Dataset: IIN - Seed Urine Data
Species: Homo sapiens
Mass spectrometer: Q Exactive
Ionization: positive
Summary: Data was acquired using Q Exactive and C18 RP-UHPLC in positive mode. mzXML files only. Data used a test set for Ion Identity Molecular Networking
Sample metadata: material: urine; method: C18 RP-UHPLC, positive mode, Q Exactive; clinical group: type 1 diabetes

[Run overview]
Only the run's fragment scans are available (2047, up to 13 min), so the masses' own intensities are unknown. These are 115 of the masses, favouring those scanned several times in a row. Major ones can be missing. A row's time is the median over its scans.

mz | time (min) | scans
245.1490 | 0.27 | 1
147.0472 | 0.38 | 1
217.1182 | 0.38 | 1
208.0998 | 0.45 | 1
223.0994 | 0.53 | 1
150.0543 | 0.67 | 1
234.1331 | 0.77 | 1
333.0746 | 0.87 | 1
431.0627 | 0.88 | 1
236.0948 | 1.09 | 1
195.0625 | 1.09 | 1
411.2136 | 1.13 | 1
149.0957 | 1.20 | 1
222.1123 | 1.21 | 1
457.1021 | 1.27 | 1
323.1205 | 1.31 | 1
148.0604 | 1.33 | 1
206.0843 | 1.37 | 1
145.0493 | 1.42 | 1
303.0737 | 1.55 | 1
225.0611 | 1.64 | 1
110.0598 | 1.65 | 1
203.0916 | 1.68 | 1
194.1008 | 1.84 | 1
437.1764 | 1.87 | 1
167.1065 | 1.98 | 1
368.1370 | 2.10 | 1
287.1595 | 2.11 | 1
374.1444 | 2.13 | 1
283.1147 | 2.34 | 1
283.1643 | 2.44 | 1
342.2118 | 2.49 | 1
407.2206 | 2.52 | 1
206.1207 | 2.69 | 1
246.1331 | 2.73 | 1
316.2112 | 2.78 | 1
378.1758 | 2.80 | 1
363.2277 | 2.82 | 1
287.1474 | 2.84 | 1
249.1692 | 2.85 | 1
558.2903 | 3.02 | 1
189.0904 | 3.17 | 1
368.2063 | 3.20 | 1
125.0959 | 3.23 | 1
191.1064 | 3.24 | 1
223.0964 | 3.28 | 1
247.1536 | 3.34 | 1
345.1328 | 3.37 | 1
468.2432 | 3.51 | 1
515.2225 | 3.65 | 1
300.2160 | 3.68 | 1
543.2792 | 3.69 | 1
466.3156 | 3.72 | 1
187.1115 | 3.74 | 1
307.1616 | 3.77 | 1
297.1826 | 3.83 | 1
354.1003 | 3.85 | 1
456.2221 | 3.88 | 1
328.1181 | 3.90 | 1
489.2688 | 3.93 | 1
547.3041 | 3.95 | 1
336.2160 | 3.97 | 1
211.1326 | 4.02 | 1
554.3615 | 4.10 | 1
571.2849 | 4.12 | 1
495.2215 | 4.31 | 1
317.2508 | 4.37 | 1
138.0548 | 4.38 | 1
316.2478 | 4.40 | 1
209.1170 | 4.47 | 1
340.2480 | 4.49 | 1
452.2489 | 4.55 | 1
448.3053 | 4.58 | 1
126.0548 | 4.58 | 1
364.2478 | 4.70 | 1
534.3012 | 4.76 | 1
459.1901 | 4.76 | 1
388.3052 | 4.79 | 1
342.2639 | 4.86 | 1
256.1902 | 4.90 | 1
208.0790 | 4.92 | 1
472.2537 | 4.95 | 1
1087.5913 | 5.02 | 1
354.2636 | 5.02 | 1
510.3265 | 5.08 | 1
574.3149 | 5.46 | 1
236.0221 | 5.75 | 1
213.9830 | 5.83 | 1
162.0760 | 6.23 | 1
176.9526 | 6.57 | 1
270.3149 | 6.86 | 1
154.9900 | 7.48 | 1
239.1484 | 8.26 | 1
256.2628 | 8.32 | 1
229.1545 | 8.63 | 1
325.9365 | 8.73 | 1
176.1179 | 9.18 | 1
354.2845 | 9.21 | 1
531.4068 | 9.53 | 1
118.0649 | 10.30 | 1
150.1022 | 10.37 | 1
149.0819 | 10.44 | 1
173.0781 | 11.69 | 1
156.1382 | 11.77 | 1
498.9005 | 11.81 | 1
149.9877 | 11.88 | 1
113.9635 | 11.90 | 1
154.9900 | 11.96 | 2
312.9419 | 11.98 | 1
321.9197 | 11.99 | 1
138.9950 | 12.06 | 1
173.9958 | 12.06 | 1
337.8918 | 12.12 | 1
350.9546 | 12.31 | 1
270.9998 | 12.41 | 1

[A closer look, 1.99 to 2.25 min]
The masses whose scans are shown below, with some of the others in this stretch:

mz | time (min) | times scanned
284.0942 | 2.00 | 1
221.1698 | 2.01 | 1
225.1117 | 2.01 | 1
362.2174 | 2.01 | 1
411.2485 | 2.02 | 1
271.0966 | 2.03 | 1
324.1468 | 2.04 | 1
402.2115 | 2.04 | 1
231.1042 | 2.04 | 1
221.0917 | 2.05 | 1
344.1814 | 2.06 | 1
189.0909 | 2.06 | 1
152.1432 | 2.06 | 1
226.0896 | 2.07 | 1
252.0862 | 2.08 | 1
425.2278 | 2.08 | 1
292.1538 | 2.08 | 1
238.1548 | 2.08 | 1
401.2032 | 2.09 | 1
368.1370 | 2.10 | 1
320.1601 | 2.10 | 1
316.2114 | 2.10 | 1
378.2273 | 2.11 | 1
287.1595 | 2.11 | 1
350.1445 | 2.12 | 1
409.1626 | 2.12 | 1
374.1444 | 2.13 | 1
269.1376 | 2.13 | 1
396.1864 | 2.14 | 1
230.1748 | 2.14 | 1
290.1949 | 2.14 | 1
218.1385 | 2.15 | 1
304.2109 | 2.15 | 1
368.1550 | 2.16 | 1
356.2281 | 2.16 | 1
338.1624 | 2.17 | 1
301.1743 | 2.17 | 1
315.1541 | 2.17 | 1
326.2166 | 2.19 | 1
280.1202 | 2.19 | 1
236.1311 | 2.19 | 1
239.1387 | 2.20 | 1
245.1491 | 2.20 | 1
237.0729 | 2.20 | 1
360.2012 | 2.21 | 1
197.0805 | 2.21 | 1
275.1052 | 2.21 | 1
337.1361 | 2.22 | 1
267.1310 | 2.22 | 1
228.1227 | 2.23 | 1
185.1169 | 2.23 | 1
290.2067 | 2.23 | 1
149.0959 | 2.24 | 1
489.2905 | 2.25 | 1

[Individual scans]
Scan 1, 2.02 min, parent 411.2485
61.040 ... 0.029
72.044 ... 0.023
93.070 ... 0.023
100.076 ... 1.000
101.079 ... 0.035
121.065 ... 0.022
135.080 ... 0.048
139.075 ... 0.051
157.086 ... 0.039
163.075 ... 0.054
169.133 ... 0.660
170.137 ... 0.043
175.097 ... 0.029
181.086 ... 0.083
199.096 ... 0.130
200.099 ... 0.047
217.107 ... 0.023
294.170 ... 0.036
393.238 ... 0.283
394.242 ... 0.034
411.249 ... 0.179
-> Best ion formula, uncertain: C21H35N2O6+. (p = 0.53).
Peaks: 100.076 C5H10NO+; 135.080 C9H11O+; 139.075 C8H11O2+; 163.075 C10H11O2+; 169.133 C9H17N2O+; 181.086 C10H13O3+; 199.096 C10H15O4+; 393.238 C21H33N2O5+ (loss of H2O); 411.249 precursor

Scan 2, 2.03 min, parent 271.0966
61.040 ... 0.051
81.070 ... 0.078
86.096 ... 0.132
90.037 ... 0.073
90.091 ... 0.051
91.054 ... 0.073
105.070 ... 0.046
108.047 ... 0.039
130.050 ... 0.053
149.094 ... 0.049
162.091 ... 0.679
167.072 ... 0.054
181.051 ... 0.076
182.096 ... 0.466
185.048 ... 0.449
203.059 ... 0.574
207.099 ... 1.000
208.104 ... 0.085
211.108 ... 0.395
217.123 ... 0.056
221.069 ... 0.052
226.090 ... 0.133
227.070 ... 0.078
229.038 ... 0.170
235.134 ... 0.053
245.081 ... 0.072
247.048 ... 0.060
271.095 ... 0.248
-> Small ions: 91.054 C7H7+, 90.091 C4H12NO+, 86.096 C5H12N+, 81.070 C6H9+.

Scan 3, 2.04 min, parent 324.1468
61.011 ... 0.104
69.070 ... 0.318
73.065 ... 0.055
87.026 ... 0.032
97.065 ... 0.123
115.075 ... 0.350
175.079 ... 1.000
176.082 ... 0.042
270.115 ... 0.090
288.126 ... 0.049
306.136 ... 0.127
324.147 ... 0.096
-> Formula only (level 4): C13H25NO6S, [M+H]+.
Peaks: 61.011 C2H5S+; 69.070 C5H9+; 73.065 C4H9O+; 97.065 C6H9O+; 115.075 C6H11O2+; 175.079 C8H15O2S+ (loss of C5H11NO4); 270.115 C13H20NO3S+ (loss of 3 H2O); 288.126 C13H22NO4S+ (loss of 2 H2O); 306.136 C13H24NO5S+ (loss of H2O); 324.147 precursor

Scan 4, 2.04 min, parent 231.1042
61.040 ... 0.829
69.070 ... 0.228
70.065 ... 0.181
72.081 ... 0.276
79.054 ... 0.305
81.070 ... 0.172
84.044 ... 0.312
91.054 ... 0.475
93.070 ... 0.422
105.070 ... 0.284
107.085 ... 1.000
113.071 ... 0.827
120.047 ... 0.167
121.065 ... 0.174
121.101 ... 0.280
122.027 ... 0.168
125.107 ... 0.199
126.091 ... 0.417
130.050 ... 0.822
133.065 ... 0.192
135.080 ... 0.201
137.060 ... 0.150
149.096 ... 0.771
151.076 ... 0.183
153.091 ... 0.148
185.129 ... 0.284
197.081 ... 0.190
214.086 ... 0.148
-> Small ions: 121.101 C9H13+, 107.085 C8H11+, 93.070 C7H9+, 81.070 C6H9+, 79.054 C6H7+, 69.070 C5H9+.

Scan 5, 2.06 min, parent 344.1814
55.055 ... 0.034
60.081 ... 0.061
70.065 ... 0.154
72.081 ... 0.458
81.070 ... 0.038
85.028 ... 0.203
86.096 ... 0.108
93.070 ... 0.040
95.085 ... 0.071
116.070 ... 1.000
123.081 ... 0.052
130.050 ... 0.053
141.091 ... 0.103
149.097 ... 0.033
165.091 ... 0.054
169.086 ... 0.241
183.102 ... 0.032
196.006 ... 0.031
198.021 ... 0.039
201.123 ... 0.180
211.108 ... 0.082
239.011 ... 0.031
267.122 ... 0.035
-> C15H26N3O6+; most likely C15H25N3O6 as [M+H]+. No structure assigned. (p = 0.97). Class: Carboxylic acids and derivatives.
Peaks: 60.081 C3H10N+; 70.065 C4H8N+; 72.081 C4H10N+; 85.028 C4H5O2+; 86.096 C5H12N+; 93.070 C7H9+; 95.085 C7H11+; 116.070 C5H10NO2+; 123.081 C8H11O+; 130.050 C5H8NO3+; 141.091 C8H13O2+; 165.091 C10H13O2+ (loss of C5H13N3O4); 169.086 C9H13O3+ (loss of C6H13N3O3); 201.123 C9H17N2O3+ (loss of C6H9NO3); 211.108 C10H15N2O3+ (loss of C5H11NO3)

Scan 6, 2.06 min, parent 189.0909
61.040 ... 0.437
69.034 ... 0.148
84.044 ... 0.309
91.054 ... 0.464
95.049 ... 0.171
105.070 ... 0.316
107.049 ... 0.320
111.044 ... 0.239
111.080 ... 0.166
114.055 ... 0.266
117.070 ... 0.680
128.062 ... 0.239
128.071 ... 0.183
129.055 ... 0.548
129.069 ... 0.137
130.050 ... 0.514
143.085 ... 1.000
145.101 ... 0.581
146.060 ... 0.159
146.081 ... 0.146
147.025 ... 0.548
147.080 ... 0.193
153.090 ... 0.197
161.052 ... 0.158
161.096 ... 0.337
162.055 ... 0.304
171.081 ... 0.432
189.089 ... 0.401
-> Composition C12H13O2+; not identified further. (p = 1.00).
Peaks: 69.034 C4H5O+ (loss of C8H8O); 91.054 C7H7+ (loss of C5H6O2); 95.049 C6H7O+ (loss of C6H6O); 105.070 C8H9+ (loss of C4H4O2); 107.049 C7H7O+ (loss of C5H6O); 111.044 C6H7O2+ (loss of C6H6); 117.070 C9H9+ (loss of C3H4O2); 128.062 C10H8+•; 129.069 C10H9+ (loss of C2H4O2); 143.085 C11H11+ (loss of CH2O2); 145.101 C11H13+ (loss of CO2); 147.080 C10H11O+ (loss of C2H2O); 161.096 C11H13O+ (loss of CO); 171.081 C12H11O+ (loss of H2O); 189.089 precursor

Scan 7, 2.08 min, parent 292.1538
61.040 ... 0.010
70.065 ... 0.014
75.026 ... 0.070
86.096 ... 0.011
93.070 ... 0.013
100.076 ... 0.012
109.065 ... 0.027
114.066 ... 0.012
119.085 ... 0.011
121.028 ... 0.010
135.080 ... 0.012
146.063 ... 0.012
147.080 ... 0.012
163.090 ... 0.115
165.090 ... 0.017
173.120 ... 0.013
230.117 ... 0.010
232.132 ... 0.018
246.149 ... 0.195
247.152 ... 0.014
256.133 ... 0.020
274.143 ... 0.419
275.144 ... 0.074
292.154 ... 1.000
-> C16H22NO4+; most likely C16H21NO4 as [M+H]+. No structure assigned. (p = 0.81).
Chance of each structure for C16H21NO4 [M+H]+: O=C1CC2CC3C(=O)C4(O)N5CCCC13C4(C2)C(O)CC5, p=0.21; O=C1C=C2C(O)(CCCN3CCC4=CCC(O)CC423)CO1, p=0.04; not listed, p=0.75
Peaks: 109.065 C7H9O+ (loss of C9H13NO3); 165.090 C10H13O2+ (loss of C6H9NO2); 232.132 C14H18NO2+ (loss of C2H4O2); 246.149 C15H20NO2+ (loss of CH2O2); 256.133 C16H18NO2+ (loss of 2 H2O); 274.143 C16H20NO3+ (loss of H2O); 292.154 precursor

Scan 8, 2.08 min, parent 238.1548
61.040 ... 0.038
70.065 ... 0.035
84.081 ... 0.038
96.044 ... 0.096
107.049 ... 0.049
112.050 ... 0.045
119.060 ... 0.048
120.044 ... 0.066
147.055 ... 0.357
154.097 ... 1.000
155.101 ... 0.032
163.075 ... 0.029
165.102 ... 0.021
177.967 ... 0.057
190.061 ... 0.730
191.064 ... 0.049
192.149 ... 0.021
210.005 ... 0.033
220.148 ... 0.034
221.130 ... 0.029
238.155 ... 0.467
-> Best ion formula, uncertain: C12H20N3O2+.

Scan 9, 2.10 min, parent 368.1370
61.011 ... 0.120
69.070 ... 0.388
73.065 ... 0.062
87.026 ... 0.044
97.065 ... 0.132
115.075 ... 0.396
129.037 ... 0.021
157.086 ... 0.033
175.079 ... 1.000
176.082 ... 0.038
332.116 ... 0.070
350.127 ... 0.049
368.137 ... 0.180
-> Best formula C14H25NO8S as [M+H]+; not identified further.
Peaks: 61.011 C2H5S+; 69.070 C5H9+; 73.065 C4H9O+; 87.026 C4H7S+; 97.065 C6H9O+; 115.075 C6H11O2+; 175.079 C8H15O2S+ (loss of C6H11NO6); 332.116 C14H22NO6S+ (loss of 2 H2O); 350.127 C14H24NO7S+ (loss of H2O); 368.137 precursor

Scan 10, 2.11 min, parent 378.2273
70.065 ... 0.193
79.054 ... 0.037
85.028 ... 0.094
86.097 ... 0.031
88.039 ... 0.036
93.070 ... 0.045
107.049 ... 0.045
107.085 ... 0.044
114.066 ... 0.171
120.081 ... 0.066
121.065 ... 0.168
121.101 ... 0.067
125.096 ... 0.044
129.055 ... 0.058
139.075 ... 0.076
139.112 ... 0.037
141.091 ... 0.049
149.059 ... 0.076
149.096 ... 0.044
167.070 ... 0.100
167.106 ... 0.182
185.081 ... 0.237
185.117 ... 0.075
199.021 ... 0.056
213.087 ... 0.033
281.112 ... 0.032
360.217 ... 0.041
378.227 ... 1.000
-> Ion C21H32NO5+; neutral C21H31NO5, RDBE 7; structure open.
Peaks: 70.065 C4H8N+; 79.054 C6H7+; 85.028 C4H5O2+; 86.097 C5H12N+; 88.039 C3H6NO2+; 93.070 C7H9+; 107.049 C7H7O+; 107.085 C8H11+; 120.081 C8H10N+; 121.065 C8H9O+; 121.101 C9H13+; 125.096 C8H13O+; 129.055 C6H9O3+; 139.075 C8H11O2+; 139.112 C9H15O+; 141.091 C8H13O2+; 149.059 C9H9O2+; 149.096 C10H13O+; 167.070 C9H11O3+; 167.106 C10H15O2+; 185.081 C9H13O4+ (loss of C12H19NO); 185.117 C10H17O3+ (loss of C11H15NO2); 360.217 C21H30NO4+ (loss of H2O); 378.227 precursor

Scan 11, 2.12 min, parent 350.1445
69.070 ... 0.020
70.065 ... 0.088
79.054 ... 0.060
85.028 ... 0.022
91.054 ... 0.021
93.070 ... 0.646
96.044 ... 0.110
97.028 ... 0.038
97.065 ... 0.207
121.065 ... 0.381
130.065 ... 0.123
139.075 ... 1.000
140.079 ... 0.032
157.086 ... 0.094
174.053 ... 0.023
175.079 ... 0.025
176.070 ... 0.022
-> Best ion formula, uncertain: C14H24NO9+. (p = 0.79).
Peaks: 79.054 C6H7+; 93.070 C7H9+; 97.065 C6H9O+; 121.065 C8H9O+; 139.075 C8H11O2+; 157.086 C8H13O3+ (loss of C6H11NO6)

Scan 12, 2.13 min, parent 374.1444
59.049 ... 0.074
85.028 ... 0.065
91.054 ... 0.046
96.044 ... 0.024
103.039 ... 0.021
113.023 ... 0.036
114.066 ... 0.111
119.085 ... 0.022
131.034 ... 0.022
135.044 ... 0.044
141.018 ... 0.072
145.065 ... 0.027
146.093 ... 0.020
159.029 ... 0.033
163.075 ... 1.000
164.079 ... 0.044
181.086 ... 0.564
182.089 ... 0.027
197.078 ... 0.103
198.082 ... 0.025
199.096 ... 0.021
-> C16H24NO9+; most likely C16H20O9 as [M+NH4]+. No structure assigned. (p = 0.99). Class: Organooxygen compounds.
Peaks: 59.049 C3H7O+; 85.028 C4H5O2+; 91.054 C7H7+; 135.044 C8H7O2+; 141.018 C6H5O4+; 163.075 C10H11O2+; 181.086 C10H13O3+ (loss of C6H11NO6)

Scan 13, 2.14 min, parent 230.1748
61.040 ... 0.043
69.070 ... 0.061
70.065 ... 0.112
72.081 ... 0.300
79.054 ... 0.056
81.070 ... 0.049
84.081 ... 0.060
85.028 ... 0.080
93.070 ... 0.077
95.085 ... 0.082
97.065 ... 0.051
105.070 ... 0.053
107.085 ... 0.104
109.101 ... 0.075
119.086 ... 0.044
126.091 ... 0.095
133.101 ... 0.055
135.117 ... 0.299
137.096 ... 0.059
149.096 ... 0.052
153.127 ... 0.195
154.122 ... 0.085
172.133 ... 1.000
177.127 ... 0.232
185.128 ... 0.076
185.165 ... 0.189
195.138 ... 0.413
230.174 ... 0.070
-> Composition C12H24NO3+; not identified further. May be an in-source fragment. (p = 1.00).
Peaks: 69.070 C5H9+ (loss of C7H15NO3); 79.054 C6H7+; 81.070 C6H9+ (loss of C6H15NO3); 85.028 C4H5O2+ (loss of C8H19NO); 93.070 C7H9+; 95.085 C7H11+ (loss of C5H13NO3); 97.065 C6H9O+ (loss of C6H15NO2); 105.070 C8H9+; 107.085 C8H11+; 109.101 C8H13+ (loss of C4H11NO3); 119.086 C9H11+; 133.101 C10H13+; 135.117 C10H15+; 137.096 C9H13O+; 149.096 C10H13O+; 153.127 C10H17O+ (loss of C2H7NO2); 154.122 C9H16NO+ (loss of C3H8O2); 172.133 C9H18NO2+ (loss of C3H6O); 177.127 C12H17O+ (loss of 2 H2O + NH3); 195.138 C12H19O2+ (loss of H2O + NH3); 230.174 precursor

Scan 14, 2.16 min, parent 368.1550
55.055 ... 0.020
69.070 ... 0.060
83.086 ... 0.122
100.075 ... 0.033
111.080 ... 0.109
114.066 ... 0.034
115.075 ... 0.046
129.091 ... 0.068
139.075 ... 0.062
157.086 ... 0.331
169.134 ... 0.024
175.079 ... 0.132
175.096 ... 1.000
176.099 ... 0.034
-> C14H26NO10+; most likely C14H22O10 as [M+NH4]+. No structure assigned. (p = 0.99).
Chance of each structure for C14H22O10 [M+NH4]+: O=C(O)CCCCCCC(=O)OC1OC(C(=O)O)C(O)C(O)C1O (in silico), p=0.16; not listed, p=0.84
Peaks: 69.070 C5H9+; 83.086 C6H11+; 111.080 C7H11O+; 115.075 C6H11O2+; 129.091 C7H13O2+; 139.075 C8H11O2+; 157.086 C8H13O3+; 175.096 C8H15O4+ (loss of C6H11NO6)

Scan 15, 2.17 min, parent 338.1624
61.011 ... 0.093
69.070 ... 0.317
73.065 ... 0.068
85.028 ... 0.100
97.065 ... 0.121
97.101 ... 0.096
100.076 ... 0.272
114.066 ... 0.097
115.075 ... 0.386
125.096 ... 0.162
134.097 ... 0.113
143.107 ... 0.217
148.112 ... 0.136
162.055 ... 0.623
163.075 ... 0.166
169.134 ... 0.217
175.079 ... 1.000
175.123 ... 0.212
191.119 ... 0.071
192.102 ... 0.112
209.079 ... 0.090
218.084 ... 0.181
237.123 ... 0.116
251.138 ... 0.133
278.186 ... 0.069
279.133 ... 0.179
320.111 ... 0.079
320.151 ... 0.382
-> Losses from the precursor: H2O to 320.151. Small ions: 169.134 C9H17N2O+, 148.112 C10H14N+, 143.107 C8H15O2+, 134.097 C9H12N+, 125.096 C8H13O+, 115.075 C6H11O2+, 114.066 C4H8N3O+, 100.076 C5H10NO+, 97.101 C7H13+, 97.065 C6H9O+, 85.028 C4H5O2+, 73.065 C4H9O+, 69.070 C5H9+. Tentative formulas, best first: C14H28NO6S+, score 0.44.

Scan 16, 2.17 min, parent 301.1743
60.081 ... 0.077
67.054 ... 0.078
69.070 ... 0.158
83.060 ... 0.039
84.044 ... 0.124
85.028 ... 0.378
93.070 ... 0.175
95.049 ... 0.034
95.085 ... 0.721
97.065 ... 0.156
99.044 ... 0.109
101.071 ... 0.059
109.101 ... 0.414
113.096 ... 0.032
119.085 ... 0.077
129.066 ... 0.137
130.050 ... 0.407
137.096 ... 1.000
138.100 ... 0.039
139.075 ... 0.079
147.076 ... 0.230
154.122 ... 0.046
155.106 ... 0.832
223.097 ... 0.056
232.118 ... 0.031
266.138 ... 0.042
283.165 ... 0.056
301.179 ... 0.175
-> C14H25N2O5+; most likely C14H24N2O5 as [M+H]+. No structure assigned. (p = 0.92). Class: Carboxylic acids and derivatives.
Peaks: 60.081 C3H10N+; 67.054 C5H7+; 69.070 C5H9+; 84.044 C4H6NO+; 85.028 C4H5O2+; 93.070 C7H9+; 95.085 C7H11+; 97.065 C6H9O+; 99.044 C5H7O2+; 101.071 C4H9N2O+; 109.101 C8H13+ (loss of C6H12N2O5); 119.085 C9H11+ (loss of C5H14N2O5); 129.066 C5H9N2O2+ (loss of C9H16O3); 130.050 C5H8NO3+ (loss of C9H17NO2); 137.096 C9H13O+ (loss of C5H12N2O4); 139.075 C8H11O2+ (loss of C6H14N2O3); 147.076 C5H11N2O3+ (loss of C9H14O2); 154.122 C9H16NO+ (loss of C5H9NO4); 155.106 C9H15O2+ (loss of C5H10N2O3); 223.097 C12H15O4+; 266.138 C14H20NO4+ (loss of H2O + NH3); 283.165 C14H23N2O4+ (loss of H2O); 301.179 precursor

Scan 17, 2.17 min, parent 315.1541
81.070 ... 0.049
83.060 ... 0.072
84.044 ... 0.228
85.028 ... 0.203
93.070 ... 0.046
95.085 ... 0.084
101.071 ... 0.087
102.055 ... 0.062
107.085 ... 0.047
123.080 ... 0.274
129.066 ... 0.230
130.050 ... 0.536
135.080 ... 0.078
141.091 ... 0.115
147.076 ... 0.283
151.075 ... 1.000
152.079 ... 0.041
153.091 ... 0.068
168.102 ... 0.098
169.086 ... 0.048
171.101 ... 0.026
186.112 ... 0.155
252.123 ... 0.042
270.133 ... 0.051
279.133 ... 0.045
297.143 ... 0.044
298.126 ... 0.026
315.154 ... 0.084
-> C14H23N2O6+; most likely C14H22N2O6 as [M+H]+. No structure assigned. (p = 0.78). Class: Carboxylic acids and derivatives.
Peaks: 81.070 C6H9+; 83.060 C4H7N2+; 84.044 C4H6NO+; 85.028 C4H5O2+; 93.070 C7H9+; 95.085 C7H11+; 101.071 C4H9N2O+; 102.055 C4H8NO2+; 107.085 C8H11+; 123.080 C8H11O+ (loss of C6H12N2O5); 129.066 C5H9N2O2+ (loss of C9H14O4); 130.050 C5H8NO3+ (loss of C9H15NO3); 135.080 C9H11O+ (loss of C5H12N2O5); 141.091 C8H13O2+ (loss of C6H10N2O4); 147.076 C5H11N2O3+ (loss of C9H12O3); 151.075 C9H11O2+ (loss of C5H12N2O4); 153.091 C9H13O2+ (loss of C5H10N2O4); 168.102 C9H14NO2+ (loss of C5H9NO4); 169.086 C9H13O3+ (loss of C5H10N2O3); 186.112 C9H16NO3+ (loss of C5H7NO3); 252.123 C13H18NO4+ (loss of CH5NO2); 270.133 C13H20NO5+ (loss of CH3NO); 279.133 C14H19N2O4+ (loss of 2 H2O); 297.143 C14H21N2O5+ (loss of H2O); 315.154 precursor

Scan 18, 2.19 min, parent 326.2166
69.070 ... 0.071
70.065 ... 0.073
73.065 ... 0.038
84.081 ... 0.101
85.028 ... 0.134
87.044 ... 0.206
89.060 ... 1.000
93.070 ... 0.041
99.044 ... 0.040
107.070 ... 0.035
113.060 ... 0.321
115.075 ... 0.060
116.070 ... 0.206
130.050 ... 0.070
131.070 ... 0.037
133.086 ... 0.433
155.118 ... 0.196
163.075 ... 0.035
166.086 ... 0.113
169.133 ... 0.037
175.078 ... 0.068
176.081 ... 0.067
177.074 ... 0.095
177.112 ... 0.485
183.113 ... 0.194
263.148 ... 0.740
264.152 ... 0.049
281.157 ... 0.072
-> Composition C14H32NO7+; not identified further. Another ion of the same compound would help confirm this. (p = 0.96).
Peaks: 69.070 C5H9+; 70.065 C4H8N+; 84.081 C5H10N+; 85.028 C4H5O2+; 87.044 C4H7O2+; 89.060 C4H9O2+; 93.070 C7H9+; 113.060 C6H9O2+; 115.075 C6H11O2+; 116.070 C5H10NO2+; 130.050 C5H8NO3+; 133.086 C6H13O3+ (loss of C8H19NO4); 166.086 C9H12NO2+; 177.112 C8H17O4+ (loss of C6H15NO3); 263.148 C12H23O6+

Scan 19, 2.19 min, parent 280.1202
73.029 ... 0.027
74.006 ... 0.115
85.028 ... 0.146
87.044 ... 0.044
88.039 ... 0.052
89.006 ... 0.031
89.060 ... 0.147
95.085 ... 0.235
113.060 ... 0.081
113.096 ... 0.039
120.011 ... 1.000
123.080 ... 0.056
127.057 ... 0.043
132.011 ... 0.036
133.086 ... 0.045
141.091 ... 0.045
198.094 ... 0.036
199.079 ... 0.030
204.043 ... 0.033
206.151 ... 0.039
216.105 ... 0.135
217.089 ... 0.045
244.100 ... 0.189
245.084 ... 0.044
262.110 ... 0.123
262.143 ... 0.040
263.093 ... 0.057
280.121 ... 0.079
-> C11H22NO5S+; most likely C11H21NO5S as [M+H]+. No structure assigned. (p = 0.89). Class: Carboxylic acids and derivatives.
Chance of each structure for C11H21NO5S [M+H]+: CCCCCC(O)C(SCC(N)C(=O)O)C(=O)O (in silico), p=0.15; not listed, p=0.85
Peaks: 74.006 C2H4NS+; 85.028 C4H5O2+ (loss of C7H17NO3S); 87.044 C4H7O2+ (loss of C7H15NO3S); 88.039 C3H6NO2+ (loss of C8H16O3S); 89.060 C4H9O2+ (loss of C7H13NO3S); 95.085 C7H11+ (loss of C4H11NO5S); 113.060 C6H9O2+ (loss of C5H13NO3S); 120.011 C3H6NO2S+ (loss of C8H16O3); 123.080 C8H11O+; 127.057 C7H11S+ (loss of C4H11NO5); 133.086 C6H13O3+ (loss of C5H9NO2S); 141.091 C8H13O2+ (loss of C3H9NO3S); 216.105 C10H18NO2S+ (loss of CH2O2 + H2O); 217.089 C10H17O3S+ (loss of CH5NO2); 244.100 C11H18NO3S+ (loss of 2 H2O); 245.084 C11H17O4S+ (loss of H2O + NH3); 262.110 C11H20NO4S+ (loss of H2O); 263.093 C11H19O5S+ (loss of NH3); 280.121 precursor

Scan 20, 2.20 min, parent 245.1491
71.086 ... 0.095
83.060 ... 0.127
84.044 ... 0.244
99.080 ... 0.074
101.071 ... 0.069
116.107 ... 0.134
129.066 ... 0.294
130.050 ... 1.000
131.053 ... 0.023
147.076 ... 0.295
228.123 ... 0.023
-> [M+H]+ of C11H20N2O4; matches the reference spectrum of CCCCCC(=O)NC(CCC(N)=O)C(=O)O.
Peaks: 71.086 C5H11+ (loss of C6H10N2O4); 83.060 C4H7N2+ (loss of C7H14O4); 84.044 C4H6NO+ (loss of C7H15NO3); 99.080 C6H11O+ (loss of C5H10N2O3); 101.071 C4H9N2O+ (loss of C7H12O3); 116.107 C6H14NO+ (loss of C5H7NO3); 129.066 C5H9N2O2+ (loss of C6H12O2); 130.050 C5H8NO3+ (loss of C6H13NO); 147.076 C5H11N2O3+ (loss of C6H10O); 228.123 C11H18NO4+ (loss of NH3)

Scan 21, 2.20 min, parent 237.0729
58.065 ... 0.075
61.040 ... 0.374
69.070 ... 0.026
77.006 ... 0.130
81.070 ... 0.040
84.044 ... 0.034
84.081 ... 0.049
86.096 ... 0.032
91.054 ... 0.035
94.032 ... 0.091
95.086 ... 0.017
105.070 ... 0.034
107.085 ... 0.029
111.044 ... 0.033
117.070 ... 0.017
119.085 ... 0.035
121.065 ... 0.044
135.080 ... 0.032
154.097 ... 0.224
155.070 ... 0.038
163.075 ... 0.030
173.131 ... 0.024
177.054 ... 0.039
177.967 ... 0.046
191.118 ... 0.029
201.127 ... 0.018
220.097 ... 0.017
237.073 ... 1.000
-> Losses from the precursor: C6H8O6 to 61.040. Small ions: 155.070 C8H11O3+, 154.097 C7H12N3O+, 135.080 C9H11O+, 121.065 C8H9O+, 111.044 C6H7O2+, 107.085 C8H11+, 105.070 C8H9+, 91.054 C7H7+, 86.096 C5H12N+, 84.081 C5H10N+, 84.044 C4H6NO+, 81.070 C6H9+, 69.070 C5H9+.

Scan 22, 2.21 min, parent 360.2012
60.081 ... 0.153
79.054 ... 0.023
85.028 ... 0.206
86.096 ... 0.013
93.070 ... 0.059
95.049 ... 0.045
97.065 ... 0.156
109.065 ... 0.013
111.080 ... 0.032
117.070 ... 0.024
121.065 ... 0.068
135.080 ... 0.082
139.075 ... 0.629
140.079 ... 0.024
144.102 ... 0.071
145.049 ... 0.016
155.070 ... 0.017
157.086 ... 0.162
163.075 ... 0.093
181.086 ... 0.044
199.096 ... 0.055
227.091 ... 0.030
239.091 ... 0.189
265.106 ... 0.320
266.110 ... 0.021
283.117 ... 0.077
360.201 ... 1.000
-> C17H30NO7+; most likely C17H29NO7 as [M+H]+. No structure assigned. (p = 0.93). Class: Fatty Acyls.
Peaks: 60.081 C3H10N+; 85.028 C4H5O2+; 93.070 C7H9+; 95.049 C6H7O+; 97.065 C6H9O+; 111.080 C7H11O+; 121.065 C8H9O+; 135.080 C9H11O+; 139.075 C8H11O2+; 144.102 C7H14NO2+; 157.086 C8H13O3+; 163.075 C10H11O2+; 181.086 C10H13O3+ (loss of C7H17NO4); 199.096 C10H15O4+ (loss of C7H15NO3); 227.091 C11H15O5+ (loss of C6H15NO2); 265.106 C14H17O5+; 283.117 C14H19O6+; 360.201 precursor

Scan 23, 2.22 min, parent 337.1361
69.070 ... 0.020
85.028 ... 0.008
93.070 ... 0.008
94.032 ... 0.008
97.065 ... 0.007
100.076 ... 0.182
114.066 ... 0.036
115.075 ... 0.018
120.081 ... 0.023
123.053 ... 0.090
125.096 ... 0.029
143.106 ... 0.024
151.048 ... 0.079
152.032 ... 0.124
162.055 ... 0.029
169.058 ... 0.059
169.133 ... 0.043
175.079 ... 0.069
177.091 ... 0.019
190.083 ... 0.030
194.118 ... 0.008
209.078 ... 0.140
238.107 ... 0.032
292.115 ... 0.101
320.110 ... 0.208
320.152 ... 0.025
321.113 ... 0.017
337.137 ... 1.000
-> Elutes with scan 17, and together they fit one molecule, C14H22N2O6, as [M+H]+ there and [M+Na]+ here. That would make the ion C14H22N2NaO6+.
Peaks: 69.070 C5H9+; 100.076 C5H10NO+; 115.075 C6H11O2+; 120.081 C8H10N+; 123.053 C4H8N2NaO+; 125.096 C8H13O+; 143.106 C8H15O2+ (loss of C6H7N2NaO4); 151.048 C5H8N2NaO2+ (loss of C9H14O4); 152.032 C5H7NNaO3+ (loss of C9H15NO3); 162.055 C9H8NO2+; 169.058 C5H10N2NaO3+ (loss of C9H12O3); 169.133 C9H17N2O+ (loss of C5H5NaO5); 177.091 C11H13O2+ (loss of C3H9N2NaO4); 190.083 C9H13NNaO2+ (loss of C5H9NO4); 209.078 C9H14NaO4+ (loss of C5H8N2O2); 238.107 C12H16NO4+ (loss of C2H6NNaO2); 292.115 C13H19NNaO5+ (loss of CH3NO); 320.110 C14H19NNaO6+ (loss of NH3); 337.137 precursor

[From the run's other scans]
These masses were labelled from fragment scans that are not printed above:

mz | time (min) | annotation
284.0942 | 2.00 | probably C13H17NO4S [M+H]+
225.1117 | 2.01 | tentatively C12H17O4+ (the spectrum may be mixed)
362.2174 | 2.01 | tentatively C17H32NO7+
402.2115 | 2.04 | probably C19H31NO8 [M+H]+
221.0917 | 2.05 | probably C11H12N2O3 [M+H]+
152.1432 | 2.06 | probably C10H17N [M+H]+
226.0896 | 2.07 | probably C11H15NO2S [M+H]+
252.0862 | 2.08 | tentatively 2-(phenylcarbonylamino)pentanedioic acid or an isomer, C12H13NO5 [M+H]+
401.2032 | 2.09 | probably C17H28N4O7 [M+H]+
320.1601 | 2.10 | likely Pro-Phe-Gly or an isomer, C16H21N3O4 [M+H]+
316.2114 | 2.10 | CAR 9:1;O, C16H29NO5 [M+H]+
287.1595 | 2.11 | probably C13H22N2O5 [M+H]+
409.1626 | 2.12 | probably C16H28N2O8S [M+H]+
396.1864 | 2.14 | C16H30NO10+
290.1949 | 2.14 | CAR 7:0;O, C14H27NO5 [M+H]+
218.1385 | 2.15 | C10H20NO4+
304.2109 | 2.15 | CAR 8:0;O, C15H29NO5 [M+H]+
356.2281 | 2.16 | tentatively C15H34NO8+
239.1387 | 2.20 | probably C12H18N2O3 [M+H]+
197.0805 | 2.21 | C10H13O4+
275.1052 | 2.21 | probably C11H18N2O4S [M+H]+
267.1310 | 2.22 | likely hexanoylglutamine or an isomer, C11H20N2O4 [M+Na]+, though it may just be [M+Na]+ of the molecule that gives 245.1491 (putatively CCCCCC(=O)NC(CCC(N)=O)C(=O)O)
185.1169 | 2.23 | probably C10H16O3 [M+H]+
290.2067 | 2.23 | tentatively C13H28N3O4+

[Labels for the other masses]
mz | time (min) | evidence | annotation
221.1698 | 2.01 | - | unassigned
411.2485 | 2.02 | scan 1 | tentatively C21H35N2O6+
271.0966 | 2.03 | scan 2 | unassigned
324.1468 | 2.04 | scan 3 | probably C13H25NO6S [M+H]+
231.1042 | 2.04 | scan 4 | unassigned
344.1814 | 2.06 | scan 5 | probably C15H25N3O6 [M+H]+
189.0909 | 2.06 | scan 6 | C12H13O2+
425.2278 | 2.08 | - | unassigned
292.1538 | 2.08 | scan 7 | probably C16H21NO4 [M+H]+
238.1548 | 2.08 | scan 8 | tentatively C12H20N3O2+
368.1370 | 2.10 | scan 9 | probably C14H25NO8S [M+H]+
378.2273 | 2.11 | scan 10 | C21H32NO5+
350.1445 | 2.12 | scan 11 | tentatively C14H24NO9+
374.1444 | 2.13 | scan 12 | probably C16H20O9 [M+NH4]+
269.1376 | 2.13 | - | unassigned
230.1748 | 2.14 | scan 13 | C12H24NO3+
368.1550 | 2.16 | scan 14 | probably C14H22O10 [M+NH4]+
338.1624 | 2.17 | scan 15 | unassigned
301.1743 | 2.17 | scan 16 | probably C14H24N2O5 [M+H]+
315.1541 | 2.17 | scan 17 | probably C14H22N2O6 [M+H]+
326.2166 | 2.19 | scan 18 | probably C14H32NO7+
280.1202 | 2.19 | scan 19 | probably C11H21NO5S [M+H]+
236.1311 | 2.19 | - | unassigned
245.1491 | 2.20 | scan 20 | putatively CCCCCC(=O)NC(CCC(N)=O)C(=O)O, C11H20N2O4 [M+H]+
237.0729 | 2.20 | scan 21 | unassigned
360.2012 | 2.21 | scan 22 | probably C17H29NO7 [M+H]+
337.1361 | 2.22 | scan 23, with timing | probably [M+Na]+ of the molecule that gives 315.1541 (C14H22N2O6)
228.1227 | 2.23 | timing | probably [M+H-NH3]+ of the molecule that gives 245.1491 (putatively CCCCCC(=O)NC(CCC(N)=O)C(=O)O)
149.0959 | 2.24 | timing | probably [M+H-2H2O]+ of the molecule that gives 185.1169 (C10H16O3)
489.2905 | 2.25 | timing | probably [2M+H]+ of the molecule that gives 245.1491 (putatively CCCCCC(=O)NC(CCC(N)=O)C(=O)O)

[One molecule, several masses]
- At 2.17 min, 2 masses probably come from one molecule, C14H22N2O6: 315.1541 [M+H]+ and 337.1361 [M+Na]+.
- At 2.20 min, 3 masses probably come from one molecule, putatively CCCCCC(=O)NC(CCC(N)=O)C(=O)O (C11H20N2O4): 245.1491 [M+H]+, 489.2905 [2M+H]+ and 228.1227 [M+H-NH3]+.
- At 2.23 min, 2 masses probably come from one molecule, C10H16O3: 185.1169 [M+H]+ and 149.0959 [M+H-2H2O]+.